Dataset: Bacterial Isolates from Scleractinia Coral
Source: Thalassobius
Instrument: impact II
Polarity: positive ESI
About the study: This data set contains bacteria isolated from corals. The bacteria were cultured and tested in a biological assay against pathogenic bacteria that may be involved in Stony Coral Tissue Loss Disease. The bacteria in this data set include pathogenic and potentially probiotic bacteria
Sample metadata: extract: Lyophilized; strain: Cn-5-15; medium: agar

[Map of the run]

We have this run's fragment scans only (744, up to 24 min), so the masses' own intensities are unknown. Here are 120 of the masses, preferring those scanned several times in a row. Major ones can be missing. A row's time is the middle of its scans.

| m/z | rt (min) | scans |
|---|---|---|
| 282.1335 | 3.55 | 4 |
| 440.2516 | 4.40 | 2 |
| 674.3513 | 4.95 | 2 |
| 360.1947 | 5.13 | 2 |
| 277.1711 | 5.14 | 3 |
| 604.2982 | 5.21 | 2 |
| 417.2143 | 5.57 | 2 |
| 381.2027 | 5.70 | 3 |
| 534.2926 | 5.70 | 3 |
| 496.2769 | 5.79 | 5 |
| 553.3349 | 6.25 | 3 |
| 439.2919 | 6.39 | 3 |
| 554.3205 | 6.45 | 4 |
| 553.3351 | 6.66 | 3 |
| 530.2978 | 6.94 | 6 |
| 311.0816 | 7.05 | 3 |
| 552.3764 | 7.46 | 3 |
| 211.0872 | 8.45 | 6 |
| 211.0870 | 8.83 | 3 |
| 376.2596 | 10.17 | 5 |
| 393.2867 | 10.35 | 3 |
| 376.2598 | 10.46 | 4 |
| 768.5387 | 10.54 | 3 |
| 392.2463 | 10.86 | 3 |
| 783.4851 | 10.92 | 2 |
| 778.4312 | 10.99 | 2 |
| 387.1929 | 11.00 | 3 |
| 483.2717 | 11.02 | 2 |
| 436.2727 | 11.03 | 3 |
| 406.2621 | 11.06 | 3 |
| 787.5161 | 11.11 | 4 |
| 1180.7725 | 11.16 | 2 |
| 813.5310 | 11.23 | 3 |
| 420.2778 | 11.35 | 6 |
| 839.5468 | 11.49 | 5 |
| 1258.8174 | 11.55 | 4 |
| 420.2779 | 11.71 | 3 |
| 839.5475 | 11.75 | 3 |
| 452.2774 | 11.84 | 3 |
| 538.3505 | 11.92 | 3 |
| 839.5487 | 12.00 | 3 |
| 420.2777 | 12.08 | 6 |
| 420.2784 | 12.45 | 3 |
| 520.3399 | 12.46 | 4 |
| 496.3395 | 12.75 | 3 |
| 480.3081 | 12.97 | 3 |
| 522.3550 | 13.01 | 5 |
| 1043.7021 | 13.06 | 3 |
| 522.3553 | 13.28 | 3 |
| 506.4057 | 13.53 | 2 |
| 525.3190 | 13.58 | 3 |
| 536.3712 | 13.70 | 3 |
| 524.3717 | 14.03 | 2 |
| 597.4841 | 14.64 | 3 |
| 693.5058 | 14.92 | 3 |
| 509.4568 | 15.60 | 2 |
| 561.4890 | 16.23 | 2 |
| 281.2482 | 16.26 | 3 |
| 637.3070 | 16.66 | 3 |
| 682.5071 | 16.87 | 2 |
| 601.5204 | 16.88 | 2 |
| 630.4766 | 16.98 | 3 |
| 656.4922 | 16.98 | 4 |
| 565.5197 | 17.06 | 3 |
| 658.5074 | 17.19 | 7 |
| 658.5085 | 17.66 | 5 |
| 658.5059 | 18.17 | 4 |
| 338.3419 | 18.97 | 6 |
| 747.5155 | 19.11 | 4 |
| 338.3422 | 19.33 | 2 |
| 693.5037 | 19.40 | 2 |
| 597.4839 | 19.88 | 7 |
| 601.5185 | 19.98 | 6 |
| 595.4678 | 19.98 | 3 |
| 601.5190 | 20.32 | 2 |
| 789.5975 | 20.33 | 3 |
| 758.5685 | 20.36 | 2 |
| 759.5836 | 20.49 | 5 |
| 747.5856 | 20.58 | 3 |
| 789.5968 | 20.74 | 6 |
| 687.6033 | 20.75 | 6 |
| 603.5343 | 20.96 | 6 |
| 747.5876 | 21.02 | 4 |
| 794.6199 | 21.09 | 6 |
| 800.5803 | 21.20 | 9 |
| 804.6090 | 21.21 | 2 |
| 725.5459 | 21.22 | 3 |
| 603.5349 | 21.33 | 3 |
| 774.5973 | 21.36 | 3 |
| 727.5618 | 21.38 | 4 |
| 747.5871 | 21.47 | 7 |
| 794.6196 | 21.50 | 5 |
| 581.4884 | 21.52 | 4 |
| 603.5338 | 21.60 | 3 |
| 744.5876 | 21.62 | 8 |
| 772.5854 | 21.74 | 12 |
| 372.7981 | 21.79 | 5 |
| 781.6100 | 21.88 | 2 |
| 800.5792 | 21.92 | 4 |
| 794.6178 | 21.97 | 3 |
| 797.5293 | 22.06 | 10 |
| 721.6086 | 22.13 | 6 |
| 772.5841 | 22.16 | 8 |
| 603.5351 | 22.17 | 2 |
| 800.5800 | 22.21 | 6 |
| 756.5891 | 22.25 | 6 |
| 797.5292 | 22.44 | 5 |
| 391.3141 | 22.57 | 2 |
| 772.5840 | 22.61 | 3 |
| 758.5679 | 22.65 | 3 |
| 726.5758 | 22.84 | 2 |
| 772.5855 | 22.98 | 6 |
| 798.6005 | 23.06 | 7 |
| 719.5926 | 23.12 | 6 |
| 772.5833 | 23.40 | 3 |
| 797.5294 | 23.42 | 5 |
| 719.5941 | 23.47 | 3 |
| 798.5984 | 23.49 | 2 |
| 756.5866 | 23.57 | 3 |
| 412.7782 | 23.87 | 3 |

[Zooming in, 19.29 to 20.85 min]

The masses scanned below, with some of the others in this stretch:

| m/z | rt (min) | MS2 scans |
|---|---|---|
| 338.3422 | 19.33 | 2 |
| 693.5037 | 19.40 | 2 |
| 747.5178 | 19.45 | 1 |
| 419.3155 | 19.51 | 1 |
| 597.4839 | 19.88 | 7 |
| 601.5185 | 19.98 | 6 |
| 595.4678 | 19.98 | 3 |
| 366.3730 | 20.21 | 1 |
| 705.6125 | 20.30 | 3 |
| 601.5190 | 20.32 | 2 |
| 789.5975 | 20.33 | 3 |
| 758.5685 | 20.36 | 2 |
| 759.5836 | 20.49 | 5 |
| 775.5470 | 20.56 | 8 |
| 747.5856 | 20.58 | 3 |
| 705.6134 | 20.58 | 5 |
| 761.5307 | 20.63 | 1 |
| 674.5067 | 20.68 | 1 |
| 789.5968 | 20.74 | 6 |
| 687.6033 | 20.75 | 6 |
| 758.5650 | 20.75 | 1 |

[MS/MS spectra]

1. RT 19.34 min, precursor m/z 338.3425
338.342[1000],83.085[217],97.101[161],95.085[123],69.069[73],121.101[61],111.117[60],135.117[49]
Composition C22H44NO+; not identified further. Estimated probability 1.00.
Peak formulas, by exact mass:
- m/z 338.342 C22H44NO+ precursor
- m/z 135.117 C10H15+
- m/z 121.101 C9H13+
- m/z 111.117 C8H15+
- m/z 97.101 C7H13+
- m/z 95.085 C7H11+
- m/z 83.085 C6H11+

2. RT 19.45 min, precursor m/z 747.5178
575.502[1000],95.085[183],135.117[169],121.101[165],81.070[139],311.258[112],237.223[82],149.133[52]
Ion formula probably C40H76O10P+.
Peak formulas, by exact mass:
- m/z 575.502 C37H67O4+ (loss of C3H9O6P)
- m/z 311.258 C19H35O3+
- m/z 149.133 C11H17+
- m/z 135.117 C10H15+
- m/z 121.101 C9H13+
- m/z 95.085 C7H11+
- m/z 81.070 C6H9+

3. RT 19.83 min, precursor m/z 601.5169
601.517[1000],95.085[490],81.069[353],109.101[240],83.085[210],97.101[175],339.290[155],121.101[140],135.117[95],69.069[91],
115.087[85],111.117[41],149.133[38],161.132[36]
Ion formula probably C39H69O4+.
Peak formulas, by exact mass:
- m/z 601.517 C39H69O4+ precursor
- m/z 339.290 C21H39O3+
- m/z 161.132 C12H17+
- m/z 149.133 C11H17+
- m/z 135.117 C10H15+
- m/z 121.101 C9H13+
- m/z 111.117 C8H15+
- m/z 109.101 C8H13+
- m/z 97.101 C7H13+
- m/z 95.085 C7H11+
- m/z 83.085 C6H11+
- m/z 81.069 C6H9+
- m/z 69.069 C5H9+

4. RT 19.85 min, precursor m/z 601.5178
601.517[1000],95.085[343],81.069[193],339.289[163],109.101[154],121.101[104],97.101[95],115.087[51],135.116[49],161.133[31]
Ion formula probably C39H69O4+.
Peak formulas, by exact mass:
- m/z 601.517 C39H69O4+ precursor
- m/z 339.289 C21H39O3+
- m/z 161.133 C12H17+
- m/z 135.116 C10H15+
- m/z 121.101 C9H13+
- m/z 109.101 C8H13+
- m/z 97.101 C7H13+
- m/z 95.085 C7H11+
- m/z 81.069 C6H9+

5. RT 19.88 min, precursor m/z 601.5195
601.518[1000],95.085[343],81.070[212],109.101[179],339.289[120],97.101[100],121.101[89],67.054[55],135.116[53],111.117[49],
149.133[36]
Composition C39H69O4+; not identified further. Estimated probability 0.97. Likely class: Glycerolipids.
Peak formulas, by exact mass:
- m/z 601.518 C39H69O4+ precursor
- m/z 339.289 C21H39O3+
- m/z 149.133 C11H17+
- m/z 135.116 C10H15+
- m/z 121.101 C9H13+
- m/z 111.117 C8H15+
- m/z 109.101 C8H13+
- m/z 97.101 C7H13+
- m/z 95.085 C7H11+
- m/z 81.070 C6H9+
- m/z 67.054 C5H7+

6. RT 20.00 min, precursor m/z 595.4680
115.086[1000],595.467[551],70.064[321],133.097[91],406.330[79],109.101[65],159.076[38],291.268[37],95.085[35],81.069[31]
C34H63N2O6+; most likely C34H62N2O6 as [M+H]+. No structure assigned. Estimated probability 0.81.
Peak formulas, by exact mass:
- m/z 595.467 C34H63N2O6+ precursor
- m/z 406.330 C25H44NO3+ (loss of C9H19NO3)
- m/z 133.097 C5H13N2O2+
- m/z 115.086 C5H11N2O+
- m/z 109.101 C8H13+
- m/z 70.064 C4H8N+

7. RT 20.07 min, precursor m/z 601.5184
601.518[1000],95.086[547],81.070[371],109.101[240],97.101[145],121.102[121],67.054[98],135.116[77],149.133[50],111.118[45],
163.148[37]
Ion formula probably C39H69O4+.
Peak formulas, by exact mass:
- m/z 601.518 C39H69O4+ precursor
- m/z 163.148 C12H19+
- m/z 149.133 C11H17+
- m/z 135.116 C10H15+
- m/z 121.102 C9H13+
- m/z 109.101 C8H13+
- m/z 97.101 C7H13+
- m/z 95.086 C7H11+
- m/z 81.070 C6H9+
- m/z 67.054 C5H7+

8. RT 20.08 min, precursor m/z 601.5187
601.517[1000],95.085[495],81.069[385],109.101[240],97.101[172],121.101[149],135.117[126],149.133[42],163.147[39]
Composition C39H69O4+; not identified further. Estimated probability 0.97. Likely class: Glycerolipids.
Peak formulas, by exact mass:
- m/z 601.517 C39H69O4+ precursor
- m/z 163.147 C12H19+
- m/z 149.133 C11H17+
- m/z 135.117 C10H15+
- m/z 121.101 C9H13+
- m/z 109.101 C8H13+
- m/z 97.101 C7H13+
- m/z 95.085 C7H11+
- m/z 81.069 C6H9+

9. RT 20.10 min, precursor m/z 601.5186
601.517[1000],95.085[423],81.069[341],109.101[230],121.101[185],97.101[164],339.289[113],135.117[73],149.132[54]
Composition C39H69O4+; not identified further. Estimated probability 0.97. Likely class: Glycerolipids.
Peak formulas, by exact mass:
- m/z 601.517 C39H69O4+ precursor
- m/z 339.289 C21H39O3+
- m/z 149.132 C11H17+
- m/z 135.117 C10H15+
- m/z 121.101 C9H13+
- m/z 109.101 C8H13+
- m/z 97.101 C7H13+
- m/z 95.085 C7H11+
- m/z 81.069 C6H9+

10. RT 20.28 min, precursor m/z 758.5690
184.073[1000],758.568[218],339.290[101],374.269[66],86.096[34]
[M+H]+ of PC 34:2, C42H80NO8P. Estimated probability 0.91.
Peak formulas, by exact mass:
- m/z 758.568 C42H81NO8P+ precursor
- m/z 374.269 C23H36NO3+
- m/z 339.290 C21H39O3+
- m/z 184.073 C5H15NO4P+

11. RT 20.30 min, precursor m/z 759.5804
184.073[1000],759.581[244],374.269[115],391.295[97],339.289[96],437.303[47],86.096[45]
Ranked ion formulas (unconfirmed): C45H80N2O5P+, score 0.16.

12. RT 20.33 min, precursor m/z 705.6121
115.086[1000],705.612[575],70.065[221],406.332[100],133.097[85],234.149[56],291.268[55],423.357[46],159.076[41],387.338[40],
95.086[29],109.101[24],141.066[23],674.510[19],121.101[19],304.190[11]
C43H81N2O5+; most likely C43H80N2O5 as [M+H]+. No structure assigned. Estimated probability 0.99.
Peak formulas, by exact mass:
- m/z 705.612 C43H81N2O5+ precursor
- m/z 423.357 C25H47N2O3+
- m/z 406.332 C25H44NO3+
- m/z 387.338 C25H43N2O+
- m/z 291.268 C20H35O+
- m/z 234.149 C14H20NO2+
- m/z 159.076 C6H11N2O3+
- m/z 133.097 C5H13N2O2+
- m/z 115.086 C5H11N2O+
- m/z 70.065 C4H8N+
Ranked candidates for C43H80N2O5 [M+H]+:
- CCCCCCCCC=CCCCCCCCC(=O)OC(C=CCCCCCCCC)CCCCCCCCC(=O)NC(CCCN)C(=O)O (17%)
- CCCCCCCCC=CCCCCCCCC(=O)OC(CCCCCCCC=CCCCCCCCC)CC(=O)NC(CCCN)C(=O)O (in silico) (8%)
- CCCCCCC=CCC=CCCCCCCCCCC(=O)OC(CCCCCCCC)CCCCCCCC(=O)NC(CCCN)C(=O)O (4%)
- other (71%)

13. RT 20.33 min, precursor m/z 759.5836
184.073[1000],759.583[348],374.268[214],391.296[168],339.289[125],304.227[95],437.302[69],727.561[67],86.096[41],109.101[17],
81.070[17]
Ranked ion formulas (unconfirmed): C43H80N2NaO7+, score 0.08.

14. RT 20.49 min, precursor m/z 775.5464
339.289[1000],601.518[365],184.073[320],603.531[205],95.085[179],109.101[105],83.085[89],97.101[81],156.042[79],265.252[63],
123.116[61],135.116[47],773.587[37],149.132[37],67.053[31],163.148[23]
By mass alone: 123.116 C9H15+, 109.101 C8H13+, 97.101 C7H13+, 95.085 C7H11+, 83.085 C6H11+.

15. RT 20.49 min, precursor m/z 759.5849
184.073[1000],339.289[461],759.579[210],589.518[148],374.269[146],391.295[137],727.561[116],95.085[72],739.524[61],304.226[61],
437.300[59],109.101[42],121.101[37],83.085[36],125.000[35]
Losses from the precursor: CH4O to 727.561. By mass alone: 95.085 C7H11+. Ranked ion formulas (unconfirmed): C43H80N2NaO7+, score 0.17.

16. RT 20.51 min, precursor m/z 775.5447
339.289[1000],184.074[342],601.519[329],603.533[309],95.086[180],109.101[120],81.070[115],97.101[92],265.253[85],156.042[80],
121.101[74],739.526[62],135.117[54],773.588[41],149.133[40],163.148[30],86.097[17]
By mass alone: 135.117 C10H15+, 121.101 C9H13+, 109.101 C8H13+, 97.101 C7H13+, 95.086 C7H11+, 81.070 C6H9+.

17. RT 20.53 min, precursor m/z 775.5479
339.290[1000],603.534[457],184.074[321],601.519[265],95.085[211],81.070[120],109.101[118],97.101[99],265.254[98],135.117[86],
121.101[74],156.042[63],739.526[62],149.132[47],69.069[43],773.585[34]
By mass alone: 135.117 C10H15+, 121.101 C9H13+, 109.101 C8H13+, 97.101 C7H13+, 95.085 C7H11+, 81.070 C6H9+.

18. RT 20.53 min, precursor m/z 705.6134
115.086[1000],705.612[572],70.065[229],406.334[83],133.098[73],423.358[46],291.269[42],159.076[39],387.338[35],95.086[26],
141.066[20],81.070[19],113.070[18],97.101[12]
C43H81N2O5+; most likely C43H80N2O5 as [M+H]+. No structure assigned. Estimated probability 0.99.
Peak formulas, by exact mass:
- m/z 705.612 C43H81N2O5+ precursor
- m/z 423.358 C25H47N2O3+
- m/z 291.269 C20H35O+
- m/z 133.098 C5H13N2O2+
- m/z 115.086 C5H11N2O+
- m/z 70.065 C4H8N+
Ranked candidates for C43H80N2O5 [M+H]+:
- CCCCCCCCC=CCCCCCCCC(=O)OC(C=CCCCCCCCC)CCCCCCCCC(=O)NC(CCCN)C(=O)O (17%)
- CCCCCCCCC=CCCCCCCCC(=O)OC(CCCCCCCC=CCCCCCCCC)CC(=O)NC(CCCN)C(=O)O (in silico) (8%)
- CCCCCCC=CCC=CCCCCCCCCCC(=O)OC(CCCCCCCC)CCCCCCCC(=O)NC(CCCN)C(=O)O (4%)
- other (71%)

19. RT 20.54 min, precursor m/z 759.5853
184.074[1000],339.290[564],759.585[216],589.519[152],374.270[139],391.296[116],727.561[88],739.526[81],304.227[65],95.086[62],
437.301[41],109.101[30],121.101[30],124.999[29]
By mass alone: 95.086 C7H11+. Ranked ion formulas (unconfirmed): C43H80N2NaO7+, score 0.19.

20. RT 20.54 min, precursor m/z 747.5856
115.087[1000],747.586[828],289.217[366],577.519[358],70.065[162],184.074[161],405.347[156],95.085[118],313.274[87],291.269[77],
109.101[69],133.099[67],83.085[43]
Ion formula probably C42H80N2NaO7+. This ion alone may not settle the call. Estimated probability 0.77.
Peak formulas, by exact mass:
- m/z 747.586 C42H80N2NaO7+ precursor
- m/z 313.274 C19H37O3+
- m/z 291.269 C20H35O+
- m/z 289.217 C19H29O2+
- m/z 115.087 C5H11N2O+
- m/z 109.101 C8H13+
- m/z 95.085 C7H11+
- m/z 83.085 C6H11+
- m/z 70.065 C4H8N+

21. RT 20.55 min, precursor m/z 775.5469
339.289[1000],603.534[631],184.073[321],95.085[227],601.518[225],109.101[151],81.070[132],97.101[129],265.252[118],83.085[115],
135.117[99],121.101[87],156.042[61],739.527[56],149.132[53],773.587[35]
By mass alone: 149.132 C11H17+, 135.117 C10H15+, 121.101 C9H13+, 109.101 C8H13+, 97.101 C7H13+, 95.085 C7H11+, 83.085 C6H11+, 81.070 C6H9+.

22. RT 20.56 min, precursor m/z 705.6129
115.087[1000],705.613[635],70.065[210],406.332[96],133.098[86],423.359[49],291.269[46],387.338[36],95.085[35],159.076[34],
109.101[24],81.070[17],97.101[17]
C43H81N2O5+; most likely C43H80N2O5 as [M+H]+. No structure assigned. Estimated probability 0.99.
Peak formulas, by exact mass:
- m/z 705.613 C43H81N2O5+ precursor
- m/z 423.359 C25H47N2O3+
- m/z 406.332 C25H44NO3+
- m/z 291.269 C20H35O+
- m/z 133.098 C5H13N2O2+
- m/z 115.087 C5H11N2O+
- m/z 70.065 C4H8N+
Ranked candidates for C43H80N2O5 [M+H]+:
- CCCCCCCCC=CCCCCCCCC(=O)OC(C=CCCCCCCCC)CCCCCCCCC(=O)NC(CCCN)C(=O)O (17%)
- CCCCCCCCC=CCCCCCCCC(=O)OC(CCCCCCCC=CCCCCCCCC)CC(=O)NC(CCCN)C(=O)O (in silico) (8%)
- CCCCCCC=CCC=CCCCCCCCCCC(=O)OC(CCCCCCCC)CCCCCCCC(=O)NC(CCCN)C(=O)O (4%)
- other (71%)

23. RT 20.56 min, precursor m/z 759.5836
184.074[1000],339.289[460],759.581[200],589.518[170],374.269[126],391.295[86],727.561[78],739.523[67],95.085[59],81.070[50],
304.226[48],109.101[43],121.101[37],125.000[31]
By mass alone: 95.085 C7H11+, 81.070 C6H9+.

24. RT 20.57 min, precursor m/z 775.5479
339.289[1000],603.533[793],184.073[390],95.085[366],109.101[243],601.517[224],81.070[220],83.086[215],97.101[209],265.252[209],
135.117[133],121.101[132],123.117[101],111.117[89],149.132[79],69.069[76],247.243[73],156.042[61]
By mass alone: 149.132 C11H17+, 135.117 C10H15+, 123.117 C9H15+, 121.101 C9H13+, 111.117 C8H15+, 109.101 C8H13+, 97.101 C7H13+, 95.085 C7H11+, 83.086 C6H11+, 81.070 C6H9+, 69.069 C5H9+.

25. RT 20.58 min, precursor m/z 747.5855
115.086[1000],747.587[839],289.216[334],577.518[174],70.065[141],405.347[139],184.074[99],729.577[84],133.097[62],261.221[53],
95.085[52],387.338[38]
Ion formula probably C42H80N2NaO7+. This ion alone may not settle the call. Estimated probability 0.86.
Peak formulas, by exact mass:
- m/z 747.587 C42H80N2NaO7+ precursor
- m/z 729.577 C42H78N2NaO6+ (loss of H2O)
- m/z 289.216 C19H29O2+
- m/z 261.221 C18H29O+
- m/z 133.097 C5H13N2O2+
- m/z 115.086 C5H11N2O+
- m/z 95.085 C7H11+
- m/z 70.065 C4H8N+

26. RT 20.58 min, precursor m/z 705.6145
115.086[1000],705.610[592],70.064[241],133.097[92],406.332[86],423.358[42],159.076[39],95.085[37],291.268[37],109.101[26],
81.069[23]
C43H81N2O5+; most likely C43H80N2O5 as [M+H]+. No structure assigned. Estimated probability 0.99.
Peak formulas, by exact mass:
- m/z 705.610 C43H81N2O5+ precursor
- m/z 423.358 C25H47N2O3+
- m/z 406.332 C25H44NO3+
- m/z 133.097 C5H13N2O2+
- m/z 115.086 C5H11N2O+
- m/z 70.064 C4H8N+
Ranked candidates for C43H80N2O5 [M+H]+:
- CCCCCCCCC=CCCCCCCCC(=O)OC(C=CCCCCCCCC)CCCCCCCCC(=O)NC(CCCN)C(=O)O (17%)
- CCCCCCCCC=CCCCCCCCC(=O)OC(CCCCCCCC=CCCCCCCCC)CC(=O)NC(CCCN)C(=O)O (in silico) (8%)
- CCCCCCC=CCC=CCCCCCCCCCC(=O)OC(CCCCCCCC)CCCCCCCC(=O)NC(CCCN)C(=O)O (4%)
- other (71%)

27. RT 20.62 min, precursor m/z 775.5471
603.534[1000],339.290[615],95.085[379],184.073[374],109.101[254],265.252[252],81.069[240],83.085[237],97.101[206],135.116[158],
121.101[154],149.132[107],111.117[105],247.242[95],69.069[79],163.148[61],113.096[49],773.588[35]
By mass alone: 163.148 C12H19+, 149.132 C11H17+, 135.116 C10H15+, 121.101 C9H13+, 111.117 C8H15+, 109.101 C8H13+, 97.101 C7H13+, 95.085 C7H11+, 83.085 C6H11+, 81.069 C6H9+.

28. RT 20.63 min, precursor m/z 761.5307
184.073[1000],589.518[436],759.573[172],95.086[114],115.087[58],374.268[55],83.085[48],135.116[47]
By mass alone: 115.087 C5H11N2O+, 95.086 C7H11+.

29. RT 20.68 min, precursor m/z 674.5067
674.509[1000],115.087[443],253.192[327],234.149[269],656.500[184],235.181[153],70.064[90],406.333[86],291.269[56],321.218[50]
By mass alone: 115.087 C5H11N2O+, 70.064 C4H8N+. Commonly read as 70.064 (proline immonium), though other structures fit. Ranked ion formulas (unconfirmed): C39H68N3O6+, score 0.27.

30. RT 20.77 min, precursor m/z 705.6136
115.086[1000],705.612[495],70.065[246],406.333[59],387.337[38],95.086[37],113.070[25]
C43H81N2O5+; most likely C43H80N2O5 as [M+H]+. No structure assigned. Estimated probability 0.98.
Peak formulas, by exact mass:
- m/z 705.612 C43H81N2O5+ precursor
- m/z 406.333 C25H44NO3+
- m/z 115.086 C5H11N2O+
- m/z 70.065 C4H8N+
Ranked candidates for C43H80N2O5 [M+H]+:
- CCCCCCCCC=CCCCCCCCC(=O)OC(C=CCCCCCCCC)CCCCCCCCC(=O)NC(CCCN)C(=O)O (17%)
- CCCCCCCCC=CCCCCCCCC(=O)OC(CCCCCCCC=CCCCCCCCC)CC(=O)NC(CCCN)C(=O)O (in silico) (8%)
- CCCCCCC=CCC=CCCCCCCCCCC(=O)OC(CCCCCCCC)CCCCCCCC(=O)NC(CCCN)C(=O)O (4%)
- other (71%)

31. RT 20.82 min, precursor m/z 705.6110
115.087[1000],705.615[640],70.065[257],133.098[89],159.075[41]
C43H81N2O5+; most likely C43H80N2O5 as [M+H]+. No structure assigned. Estimated probability 0.98.
Peak formulas, by exact mass:
- m/z 705.615 C43H81N2O5+ precursor
- m/z 133.098 C5H13N2O2+
- m/z 115.087 C5H11N2O+
- m/z 70.065 C4H8N+
Ranked candidates for C43H80N2O5 [M+H]+:
- CCCCCCCCC=CCCCCCCCC(=O)OC(C=CCCCCCCCC)CCCCCCCCC(=O)NC(CCCN)C(=O)O (17%)
- CCCCCCCCC=CCCCCCCCC(=O)OC(CCCCCCCC=CCCCCCCCC)CC(=O)NC(CCCN)C(=O)O (in silico) (8%)
- CCCCCCC=CCC=CCCCCCCCCCC(=O)OC(CCCCCCCC)CCCCCCCC(=O)NC(CCCN)C(=O)O (4%)
- other (71%)

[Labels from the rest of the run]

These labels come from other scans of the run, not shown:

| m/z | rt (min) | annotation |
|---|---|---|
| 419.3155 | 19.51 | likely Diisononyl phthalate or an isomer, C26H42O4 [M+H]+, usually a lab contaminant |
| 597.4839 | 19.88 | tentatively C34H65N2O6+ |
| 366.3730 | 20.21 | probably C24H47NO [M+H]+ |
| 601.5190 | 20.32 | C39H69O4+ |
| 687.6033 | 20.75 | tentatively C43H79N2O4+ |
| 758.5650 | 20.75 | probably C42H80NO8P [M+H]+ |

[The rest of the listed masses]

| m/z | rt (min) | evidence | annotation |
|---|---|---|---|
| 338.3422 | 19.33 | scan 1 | C22H44NO+ |
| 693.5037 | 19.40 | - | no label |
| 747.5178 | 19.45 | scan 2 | tentatively C40H76O10P+ |
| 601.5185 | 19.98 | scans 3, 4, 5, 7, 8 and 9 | tentatively C39H69O4+ |
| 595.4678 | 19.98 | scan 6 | probably C34H62N2O6 [M+H]+ |
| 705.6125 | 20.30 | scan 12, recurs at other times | probably C43H80N2O5 [M+H]+ (perhaps background, or a peak's tail) |
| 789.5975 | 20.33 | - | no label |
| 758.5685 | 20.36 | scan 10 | PC 34:2, C42H80NO8P [M+H]+ |
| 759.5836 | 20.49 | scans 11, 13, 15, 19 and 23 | no label |
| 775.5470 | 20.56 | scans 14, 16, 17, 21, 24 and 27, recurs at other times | no label (perhaps background, or a peak's tail) |
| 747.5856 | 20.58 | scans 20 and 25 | tentatively C42H80N2NaO7+ |
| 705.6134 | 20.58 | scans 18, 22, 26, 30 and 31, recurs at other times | probably C43H80N2O5 [M+H]+ (perhaps background, or a peak's tail) |
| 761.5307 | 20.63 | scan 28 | no label |
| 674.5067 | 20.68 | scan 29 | no label |
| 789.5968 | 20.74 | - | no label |